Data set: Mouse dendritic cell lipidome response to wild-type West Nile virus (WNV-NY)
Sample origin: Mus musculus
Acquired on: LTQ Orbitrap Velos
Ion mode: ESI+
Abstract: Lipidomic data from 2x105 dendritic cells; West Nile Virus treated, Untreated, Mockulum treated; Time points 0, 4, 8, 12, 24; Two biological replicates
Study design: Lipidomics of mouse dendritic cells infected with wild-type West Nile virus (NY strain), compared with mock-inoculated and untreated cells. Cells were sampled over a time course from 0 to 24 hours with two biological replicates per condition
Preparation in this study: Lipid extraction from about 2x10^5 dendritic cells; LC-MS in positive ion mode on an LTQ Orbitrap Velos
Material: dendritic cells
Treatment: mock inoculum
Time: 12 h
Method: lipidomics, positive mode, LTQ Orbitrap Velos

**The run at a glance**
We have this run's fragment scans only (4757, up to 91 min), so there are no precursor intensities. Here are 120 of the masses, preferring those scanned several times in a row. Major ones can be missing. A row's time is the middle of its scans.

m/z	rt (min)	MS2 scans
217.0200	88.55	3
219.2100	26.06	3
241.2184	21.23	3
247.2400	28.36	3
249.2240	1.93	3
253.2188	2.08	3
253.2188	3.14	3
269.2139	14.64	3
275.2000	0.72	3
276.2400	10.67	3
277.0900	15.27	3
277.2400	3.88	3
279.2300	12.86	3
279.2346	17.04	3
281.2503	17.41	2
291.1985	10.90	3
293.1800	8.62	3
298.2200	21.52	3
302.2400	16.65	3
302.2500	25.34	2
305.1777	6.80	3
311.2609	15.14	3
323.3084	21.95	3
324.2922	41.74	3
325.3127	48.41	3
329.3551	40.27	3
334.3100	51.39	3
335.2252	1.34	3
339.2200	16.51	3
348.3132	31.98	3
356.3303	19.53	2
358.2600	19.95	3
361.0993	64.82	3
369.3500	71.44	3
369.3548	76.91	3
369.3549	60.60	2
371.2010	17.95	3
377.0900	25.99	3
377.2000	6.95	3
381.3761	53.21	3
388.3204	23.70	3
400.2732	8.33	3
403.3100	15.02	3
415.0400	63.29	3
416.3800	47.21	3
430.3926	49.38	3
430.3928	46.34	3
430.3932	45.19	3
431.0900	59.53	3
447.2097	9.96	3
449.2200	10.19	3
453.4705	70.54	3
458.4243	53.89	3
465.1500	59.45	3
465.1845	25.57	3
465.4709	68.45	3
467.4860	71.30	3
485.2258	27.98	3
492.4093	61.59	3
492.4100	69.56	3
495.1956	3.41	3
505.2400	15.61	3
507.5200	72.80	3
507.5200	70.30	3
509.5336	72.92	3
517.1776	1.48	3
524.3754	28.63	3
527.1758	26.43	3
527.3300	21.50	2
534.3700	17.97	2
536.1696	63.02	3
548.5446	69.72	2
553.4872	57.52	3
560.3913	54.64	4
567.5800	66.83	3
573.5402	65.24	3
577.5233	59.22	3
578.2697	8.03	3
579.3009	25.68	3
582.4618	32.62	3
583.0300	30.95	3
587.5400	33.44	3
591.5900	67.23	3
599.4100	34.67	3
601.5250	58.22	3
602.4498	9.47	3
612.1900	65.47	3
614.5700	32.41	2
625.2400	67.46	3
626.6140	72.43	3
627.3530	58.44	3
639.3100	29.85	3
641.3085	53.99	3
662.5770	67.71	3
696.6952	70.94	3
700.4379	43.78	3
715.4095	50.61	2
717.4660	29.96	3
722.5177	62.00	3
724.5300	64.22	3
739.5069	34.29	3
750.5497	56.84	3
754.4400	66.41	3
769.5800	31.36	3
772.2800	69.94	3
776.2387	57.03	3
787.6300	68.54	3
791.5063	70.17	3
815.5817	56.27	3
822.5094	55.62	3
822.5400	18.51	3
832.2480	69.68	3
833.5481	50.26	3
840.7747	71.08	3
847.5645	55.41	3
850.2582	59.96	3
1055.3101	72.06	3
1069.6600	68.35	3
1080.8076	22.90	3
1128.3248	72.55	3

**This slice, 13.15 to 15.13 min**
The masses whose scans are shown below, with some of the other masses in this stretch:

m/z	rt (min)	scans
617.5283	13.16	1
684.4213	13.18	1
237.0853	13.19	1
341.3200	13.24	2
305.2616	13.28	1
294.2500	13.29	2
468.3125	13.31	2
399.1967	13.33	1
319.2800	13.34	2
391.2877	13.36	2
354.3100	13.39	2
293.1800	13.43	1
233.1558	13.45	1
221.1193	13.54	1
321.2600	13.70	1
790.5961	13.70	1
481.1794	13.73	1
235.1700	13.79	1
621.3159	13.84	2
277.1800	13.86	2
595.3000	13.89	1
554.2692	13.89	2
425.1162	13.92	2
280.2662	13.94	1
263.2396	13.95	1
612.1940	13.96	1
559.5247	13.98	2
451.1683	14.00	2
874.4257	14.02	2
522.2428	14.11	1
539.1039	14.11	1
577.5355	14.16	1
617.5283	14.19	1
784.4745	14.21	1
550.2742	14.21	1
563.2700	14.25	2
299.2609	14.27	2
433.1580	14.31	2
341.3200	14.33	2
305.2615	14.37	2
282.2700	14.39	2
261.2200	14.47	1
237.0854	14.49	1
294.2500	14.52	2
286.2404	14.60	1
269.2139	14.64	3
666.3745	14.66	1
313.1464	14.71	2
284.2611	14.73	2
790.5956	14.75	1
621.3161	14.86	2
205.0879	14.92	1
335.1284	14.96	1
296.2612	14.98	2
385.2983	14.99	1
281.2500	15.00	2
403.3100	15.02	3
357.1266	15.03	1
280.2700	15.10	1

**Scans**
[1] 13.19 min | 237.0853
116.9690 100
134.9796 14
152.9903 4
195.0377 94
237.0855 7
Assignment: Reads as calcium adduct ion (CaC8H21O3S+). Estimated probability 0.93.

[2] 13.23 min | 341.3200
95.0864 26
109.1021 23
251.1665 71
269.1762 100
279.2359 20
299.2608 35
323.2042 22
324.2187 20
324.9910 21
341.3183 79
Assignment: Small ions: 109.1021 C8H13+, 95.0864 C7H11+.

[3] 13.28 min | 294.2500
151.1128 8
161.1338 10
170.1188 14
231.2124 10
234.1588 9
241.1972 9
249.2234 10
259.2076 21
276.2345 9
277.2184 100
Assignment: Unknown.

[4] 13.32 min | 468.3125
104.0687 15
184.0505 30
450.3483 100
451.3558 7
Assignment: Best ion formula, uncertain: C22H47NO7P+. Some main peaks are unassigned, so the spectrum may be mixed.

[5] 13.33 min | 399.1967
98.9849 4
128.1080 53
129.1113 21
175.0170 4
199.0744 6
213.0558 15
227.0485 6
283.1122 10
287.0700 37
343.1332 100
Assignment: Neutral losses: C4H8 to 343.1332. Small ions: 128.1080 C7H14NO+.

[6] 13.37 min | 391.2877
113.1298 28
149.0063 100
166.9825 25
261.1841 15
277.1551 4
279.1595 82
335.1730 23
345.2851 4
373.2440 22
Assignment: Best ion formula, uncertain: C24H39O4+. Some main peaks are unassigned, so the spectrum may be mixed.

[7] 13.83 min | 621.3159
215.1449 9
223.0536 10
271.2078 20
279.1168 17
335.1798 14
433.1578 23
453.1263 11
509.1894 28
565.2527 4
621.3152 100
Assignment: C33H51O7P2+; most likely C33H50O7P2 as [M+H]+. No structure assigned. Estimated probability 0.96.
Assigned peaks:
- 215.1449: C15H19O+
- 223.0536: C11H12O3P+
- 271.2078: C19H27O+
- 279.1168: C15H20O3P+
- 335.1798: C19H28O3P+
- 433.1578: C19H31O7P2+
- 453.1263: C21H27O7P2+
- 509.1894: C25H35O7P2+
- 565.2527: C29H43O7P2+ (loss of C4H8)
- 621.3152: precursor

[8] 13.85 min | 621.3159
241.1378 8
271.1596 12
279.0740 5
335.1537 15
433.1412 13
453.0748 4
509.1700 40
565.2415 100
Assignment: Ion formula C33H51O7P2+; adduct and structure open. This scan alone may not settle the call. Some main peaks are unassigned, so the spectrum may be mixed.

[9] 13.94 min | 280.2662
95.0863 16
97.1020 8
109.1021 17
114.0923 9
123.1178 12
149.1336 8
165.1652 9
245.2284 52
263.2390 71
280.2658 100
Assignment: Tentatively the lipid FA 18:2 amide (C18H33NO, [M+H]+). Estimated probability 0.58.
Assigned peaks:
- 95.0863: C7H11+
- 97.1020: C7H13+
- 109.1021: C8H13+
- 114.0923: C6H12NO+
- 123.1178: C9H15+
- 149.1336: C11H17+
- 165.1652: C12H21+
- 245.2284: C18H29+ (loss of H2O + NH3)
- 263.2390: C18H31O+ (loss of NH3)
- 280.2658: precursor

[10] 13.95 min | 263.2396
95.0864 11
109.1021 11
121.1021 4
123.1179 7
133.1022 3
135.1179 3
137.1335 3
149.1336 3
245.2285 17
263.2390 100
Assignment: Ion formula C18H31O+; adduct and structure open. Estimated probability 1.00. Class: Fatty Acyls.
Assigned peaks:
- 95.0864: C7H11+
- 109.1021: C8H13+
- 121.1021: C9H13+
- 123.1179: C9H15+
- 133.1022: C10H13+
- 135.1179: C10H15+
- 137.1335: C10H17+
- 149.1336: C11H17+
- 245.2285: C18H29+ (loss of H2O)
- 263.2390: precursor

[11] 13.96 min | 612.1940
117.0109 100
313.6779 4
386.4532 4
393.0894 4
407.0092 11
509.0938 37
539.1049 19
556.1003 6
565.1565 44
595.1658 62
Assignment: Neutral losses: NH3 to 595.1658. Ranked ion formulas (unconfirmed): C28H37BrF2N3O5+ 0.14.

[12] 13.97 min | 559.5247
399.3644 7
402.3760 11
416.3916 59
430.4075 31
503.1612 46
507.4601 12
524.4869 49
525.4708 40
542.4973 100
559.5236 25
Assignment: Best ion formula, uncertain: C36H67N2O2+. Estimated probability 0.81.
Assigned peaks:
- 399.3644: C28H47O+
- 402.3760: C27H48NO+
- 416.3916: C28H50NO+
- 430.4075: C29H52NO+
- 524.4869: C36H62NO+ (loss of H2O + NH3)
- 542.4973: C36H64NO2+ (loss of NH3)
- 559.5236: precursor

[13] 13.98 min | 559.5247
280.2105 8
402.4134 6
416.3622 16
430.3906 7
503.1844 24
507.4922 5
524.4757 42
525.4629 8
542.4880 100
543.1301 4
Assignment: Best ion formula, uncertain: C36H67N2O2+. This scan alone may not settle the call.

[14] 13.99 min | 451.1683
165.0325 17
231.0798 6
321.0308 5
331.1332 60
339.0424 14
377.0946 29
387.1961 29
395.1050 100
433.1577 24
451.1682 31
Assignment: Neutral losses: H2O to 433.1577, C4H8 to 395.1050. Ranked ion formulas (unconfirmed): C19H33O8P2+ 0.68; C24H29NaO5P+ 0.08. If right, neutral C19H32O8P2, [M+H]+. Assuming C19H33O8P2+: peaks explained: 433.1577 C19H31O7P2+, 395.1050 C15H25O8P2+, 377.0946 C15H23O7P2+, 339.0424 C11H17O8P2+, 321.0308 C11H15O7P2+, 231.0798 C10H16O4P+, 165.0325 C5H10O4P+.

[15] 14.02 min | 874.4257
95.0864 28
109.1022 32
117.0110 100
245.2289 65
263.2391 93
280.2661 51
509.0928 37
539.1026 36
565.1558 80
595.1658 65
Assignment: Small ions: 109.1022 C8H13+, 95.0864 C7H11+.

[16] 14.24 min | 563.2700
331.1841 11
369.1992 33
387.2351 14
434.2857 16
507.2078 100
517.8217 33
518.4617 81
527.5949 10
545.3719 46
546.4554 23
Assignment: Neutral losses: C4H8 to 507.2078, C6H8O6 to 387.2351.

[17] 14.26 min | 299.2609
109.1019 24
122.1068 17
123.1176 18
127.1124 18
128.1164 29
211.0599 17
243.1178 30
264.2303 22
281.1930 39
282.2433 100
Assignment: C18H35O3+; most likely C18H34O3 as [M+H]+. No structure assigned.

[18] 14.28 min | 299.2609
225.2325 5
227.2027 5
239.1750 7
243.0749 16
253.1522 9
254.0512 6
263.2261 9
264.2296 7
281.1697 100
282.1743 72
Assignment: Best ion formula, uncertain: C18H35O3+. This scan alone may not settle the call. Some main peaks are unassigned, so the spectrum may be mixed.

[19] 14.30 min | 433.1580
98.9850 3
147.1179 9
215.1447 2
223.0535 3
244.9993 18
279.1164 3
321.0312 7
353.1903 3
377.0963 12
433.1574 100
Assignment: Neutral losses: HPO3 to 353.1903. Small ions: 147.1179 C11H15+.

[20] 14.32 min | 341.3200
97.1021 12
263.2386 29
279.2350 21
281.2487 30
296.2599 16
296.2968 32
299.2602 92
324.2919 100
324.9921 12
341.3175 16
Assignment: Small ions: 97.1021 C7H13+.

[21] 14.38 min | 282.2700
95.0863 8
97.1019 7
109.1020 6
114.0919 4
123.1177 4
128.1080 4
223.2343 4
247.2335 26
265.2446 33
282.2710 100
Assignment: Neutral losses: H2O + NH3 to 247.2335.

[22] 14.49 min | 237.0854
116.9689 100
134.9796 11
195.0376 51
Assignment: Reads as calcium adduct ion (CaC8H21O3S+). Estimated probability 0.93.

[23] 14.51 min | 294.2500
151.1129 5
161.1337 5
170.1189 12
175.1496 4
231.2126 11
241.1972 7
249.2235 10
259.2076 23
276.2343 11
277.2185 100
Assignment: No confident match or formula.

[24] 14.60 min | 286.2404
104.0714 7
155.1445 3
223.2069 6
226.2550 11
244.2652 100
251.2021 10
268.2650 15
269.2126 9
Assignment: Best ion formula, uncertain: C16H32NO3+. Another ion of the same compound would help confirm this.

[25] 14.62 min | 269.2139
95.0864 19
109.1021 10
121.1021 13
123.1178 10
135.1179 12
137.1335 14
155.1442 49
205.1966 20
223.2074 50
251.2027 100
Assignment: Ion formula C16H29O3+; adduct and structure open. Estimated probability 0.95.
Assigned peaks:
- 95.0864: C7H11+
- 109.1021: C8H13+
- 121.1021: C9H13+
- 123.1178: C9H15+
- 135.1179: C10H15+
- 137.1335: C10H17+
- 155.1442: C10H19O+
- 205.1966: C15H25+ (loss of CH2O2 + H2O)
- 223.2074: C15H27O+ (loss of CH2O2)
- 251.2027: C16H27O2+ (loss of H2O)

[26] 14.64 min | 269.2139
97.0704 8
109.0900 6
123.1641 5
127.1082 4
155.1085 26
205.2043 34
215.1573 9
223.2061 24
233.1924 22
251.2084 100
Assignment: Ion formula C16H29O3+; adduct and structure open. This scan alone may not settle the call. Some main peaks are unassigned, so the spectrum may be mixed.

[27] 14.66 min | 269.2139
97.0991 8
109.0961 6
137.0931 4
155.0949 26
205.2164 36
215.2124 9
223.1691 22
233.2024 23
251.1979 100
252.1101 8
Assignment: Ion formula C16H29O3+; adduct and structure open. This scan alone may not settle the call. Some main peaks are unassigned, so the spectrum may be mixed.

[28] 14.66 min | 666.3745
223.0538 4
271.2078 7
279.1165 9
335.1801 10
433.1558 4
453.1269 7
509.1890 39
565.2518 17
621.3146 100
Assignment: Neutral losses: C2H7N to 621.3146. Ranked ion formulas (unconfirmed): C35H58NO7P2+ 0.45.

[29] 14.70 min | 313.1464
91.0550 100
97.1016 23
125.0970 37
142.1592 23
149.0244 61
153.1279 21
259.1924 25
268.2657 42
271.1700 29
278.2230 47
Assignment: [M+H]+ of C19H20O4; a weak lead is Benzyl butyl phthalate, CCCCOC(=O)c1ccccc1C(=O)OCc1ccccc1 or something close to it.

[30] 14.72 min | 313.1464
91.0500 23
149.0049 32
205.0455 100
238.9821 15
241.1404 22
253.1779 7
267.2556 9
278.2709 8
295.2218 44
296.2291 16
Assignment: Ion formula C19H21O4+; adduct and structure open. This scan alone may not settle the call. Some main peaks are unassigned, so the spectrum may be mixed.

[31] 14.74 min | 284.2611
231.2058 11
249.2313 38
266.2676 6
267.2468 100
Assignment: Ion formula C17H34NO2+; adduct and structure open. This scan alone may not settle the call. Some main peaks are unassigned, so the spectrum may be mixed.

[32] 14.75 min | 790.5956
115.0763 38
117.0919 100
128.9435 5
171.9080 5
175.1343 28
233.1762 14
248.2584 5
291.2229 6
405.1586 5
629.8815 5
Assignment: Tentatively CC(O)COC(C)COC(C)COC(C)COC(C)COC(C)COC(C)COC(C)COC(C)COC(C)COC(C)COC(C)COC(C)CO (C39H80O14, [M+NH4]+). Estimated probability 0.58. Class: Organooxygen compounds.
Assigned peaks:
- 115.0763: C6H11O2+
- 117.0919: C6H13O2+
- 175.1343: C9H19O3+
- 233.1762: C12H25O4+
Candidates for C39H80O14 [M+NH4]+, with the chance of each:
- CC(O)COC(C)COC(C)COC(C)COC(C)COC(C)COC(C)COC(C)COC(C)COC(C)COC(C)COC(C)COC(C)CO, p=58%
- none of these, p=42%

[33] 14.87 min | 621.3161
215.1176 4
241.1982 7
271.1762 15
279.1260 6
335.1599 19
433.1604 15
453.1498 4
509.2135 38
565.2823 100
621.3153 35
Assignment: Ion formula C33H51O7P2+; adduct and structure open. This scan alone may not settle the call.

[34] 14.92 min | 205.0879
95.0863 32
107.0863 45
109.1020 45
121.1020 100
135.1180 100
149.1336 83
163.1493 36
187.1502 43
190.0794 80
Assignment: Ion formula C12H13O3+; adduct and structure open. This scan alone may not settle the call.

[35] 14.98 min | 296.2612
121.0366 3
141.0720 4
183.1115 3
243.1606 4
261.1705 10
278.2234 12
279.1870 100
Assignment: Ion formula C18H34NO2+; adduct and structure open. This scan alone may not settle the call. Some main peaks are unassigned, so the spectrum may be mixed.

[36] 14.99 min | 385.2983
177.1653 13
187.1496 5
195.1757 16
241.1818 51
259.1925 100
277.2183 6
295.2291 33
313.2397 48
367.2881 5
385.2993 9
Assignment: Best ion formula, uncertain: C22H41O5+. Estimated probability 0.64.
Assigned peaks:
- 177.1653: C13H21+
- 187.1496: C14H19+
- 195.1757: C13H23O+
- 241.1818: C14H25O3+
- 259.1925: C14H27O4+
- 295.2291: C18H31O3+ (loss of C4H10O2)
- 313.2397: C18H33O4+ (loss of C4H8O)
- 367.2881: C22H39O4+ (loss of H2O)
- 385.2993: precursor
Candidates for C22H40O5 [M+H]+, with the chance of each:
- O=C1CCCCCCCCCCCCC(=O)OCCCCOCCCCO1 (in silico), p=13%
- none of these, p=87%

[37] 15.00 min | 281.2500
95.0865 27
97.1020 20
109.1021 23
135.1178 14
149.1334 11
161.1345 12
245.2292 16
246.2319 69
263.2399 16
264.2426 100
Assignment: Ion formula C18H33O2+; adduct and structure open.

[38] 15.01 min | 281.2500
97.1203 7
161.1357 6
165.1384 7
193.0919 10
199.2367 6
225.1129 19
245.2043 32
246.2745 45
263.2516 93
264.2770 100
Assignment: Ion formula C18H33O2+; adduct and structure open. This scan alone may not settle the call. Some main peaks are unassigned, so the spectrum may be mixed.

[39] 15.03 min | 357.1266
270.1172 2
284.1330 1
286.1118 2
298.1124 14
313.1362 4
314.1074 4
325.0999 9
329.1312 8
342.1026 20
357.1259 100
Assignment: C22H17N2O3+; most likely C22H16N2O3 as [M+H]+. No structure assigned. Estimated probability 0.94. Class: Indoles and derivatives.
Assigned peaks:
- 298.1124: C20H14N2O+•
- 313.1362: C21H17N2O+ (loss of CO2)
- 314.1074: C20H14N2O2+•
- 325.0999: C21H13N2O2+ (loss of CH4O)
- 329.1312: C21H17N2O2+ (loss of CO)
- 342.1026: C21H14N2O3+•
- 357.1259: precursor
Candidates for C22H16N2O3 [M+H]+, with the chance of each:
- 3,4-bis(1-methylindol-3-yl)furan-2,5-dione, Cn1cc(C2=C(c3cn(C)c4ccccc34)C(=O)OC2=O)c2ccccc21, p=41%
- 3,4-bis(2-methyl-1H-indol-3-yl)furan-2,5-dione, Cc1[nH]c2ccccc2c1C1=C(c2c(C)[nH]c3ccccc23)C(=O)OC1=O, p=13%
- 3,4-bis(6-methyl-1H-indol-3-yl)furan-2,5-dione, Cc1ccc2c(C3=C(c4c[nH]c5cc(C)ccc45)C(=O)OC3=O)c[nH]c2c1, p=12%
- COC(=O)c1cc2c([nH]c3ccccc32)c(=O)c2c3ccccc3n(C)c12 (in silico), p=3%
- none of these, p=31%

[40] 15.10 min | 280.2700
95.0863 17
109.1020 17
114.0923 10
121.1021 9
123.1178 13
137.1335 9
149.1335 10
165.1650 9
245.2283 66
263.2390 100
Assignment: No confident match or formula.

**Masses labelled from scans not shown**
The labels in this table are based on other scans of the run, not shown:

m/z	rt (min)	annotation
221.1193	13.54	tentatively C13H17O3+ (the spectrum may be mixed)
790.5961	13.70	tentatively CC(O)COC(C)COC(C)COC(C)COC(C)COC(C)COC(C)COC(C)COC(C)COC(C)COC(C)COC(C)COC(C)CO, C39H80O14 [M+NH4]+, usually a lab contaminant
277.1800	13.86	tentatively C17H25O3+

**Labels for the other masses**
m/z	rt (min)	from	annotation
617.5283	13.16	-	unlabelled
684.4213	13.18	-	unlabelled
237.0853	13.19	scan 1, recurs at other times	probably a calcium adduct ion (perhaps background, or a peak's tail)
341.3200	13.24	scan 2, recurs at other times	unlabelled (perhaps background, or a peak's tail)
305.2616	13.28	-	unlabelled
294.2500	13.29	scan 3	unlabelled
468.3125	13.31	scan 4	tentatively C22H47NO7P+ (the spectrum may be mixed)
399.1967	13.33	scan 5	unlabelled
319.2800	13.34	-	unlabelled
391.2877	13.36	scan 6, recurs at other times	tentatively C24H39O4+ (the spectrum may be mixed) (perhaps background, or a peak's tail)
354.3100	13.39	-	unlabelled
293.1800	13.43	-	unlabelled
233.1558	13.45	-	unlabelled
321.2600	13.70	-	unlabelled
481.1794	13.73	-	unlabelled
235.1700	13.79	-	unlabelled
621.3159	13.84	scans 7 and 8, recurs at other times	probably C33H50O7P2 [M+H]+ (perhaps background, or a peak's tail)
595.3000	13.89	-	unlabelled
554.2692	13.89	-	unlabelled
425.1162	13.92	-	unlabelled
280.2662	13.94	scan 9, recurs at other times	tentatively FA 18:2 amide, C18H33NO [M+H]+ (perhaps background, or a peak's tail)
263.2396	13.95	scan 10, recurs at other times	C18H31O+ (perhaps background, or a peak's tail)
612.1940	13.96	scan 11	unlabelled
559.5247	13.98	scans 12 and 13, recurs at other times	tentatively C36H67N2O2+ (perhaps background, or a peak's tail)
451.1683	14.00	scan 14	unlabelled
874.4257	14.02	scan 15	unlabelled
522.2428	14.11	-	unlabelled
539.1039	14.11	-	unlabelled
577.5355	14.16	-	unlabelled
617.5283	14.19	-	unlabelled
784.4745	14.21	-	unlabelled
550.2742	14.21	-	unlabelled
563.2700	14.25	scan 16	unlabelled
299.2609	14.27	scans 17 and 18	probably C18H34O3 [M+H]+
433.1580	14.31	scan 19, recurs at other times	unlabelled (perhaps background, or a peak's tail)
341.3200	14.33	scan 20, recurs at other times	unlabelled (perhaps background, or a peak's tail)
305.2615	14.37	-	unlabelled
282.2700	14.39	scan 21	unlabelled
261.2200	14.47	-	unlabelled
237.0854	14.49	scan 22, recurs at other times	probably a calcium adduct ion (perhaps background, or a peak's tail)
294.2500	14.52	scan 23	unlabelled
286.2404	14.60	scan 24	tentatively C16H32NO3+
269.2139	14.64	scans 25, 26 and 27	C16H29O3+
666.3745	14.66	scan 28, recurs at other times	unlabelled (perhaps background, or a peak's tail)
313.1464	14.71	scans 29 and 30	tentatively Benzyl butyl phthalate or an isomer, C19H20O4 [M+H]+, usually a lab contaminant
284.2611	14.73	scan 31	probably C17H34NO2+ (the spectrum may be mixed)
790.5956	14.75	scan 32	tentatively CC(O)COC(C)COC(C)COC(C)COC(C)COC(C)COC(C)COC(C)COC(C)COC(C)COC(C)COC(C)COC(C)CO, C39H80O14 [M+NH4]+, usually a lab contaminant
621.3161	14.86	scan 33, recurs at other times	probably C33H51O7P2+ (perhaps background, or a peak's tail)
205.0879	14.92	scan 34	probably C12H13O3+
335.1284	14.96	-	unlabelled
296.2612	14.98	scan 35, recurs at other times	probably C18H34NO2+ (the spectrum may be mixed) (perhaps background, or a peak's tail)
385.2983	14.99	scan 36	tentatively C22H41O5+
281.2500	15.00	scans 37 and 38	probably C18H33O2+
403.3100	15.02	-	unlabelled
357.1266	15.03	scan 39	probably C22H16N2O3 [M+H]+
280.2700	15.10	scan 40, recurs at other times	unlabelled (perhaps background, or a peak's tail)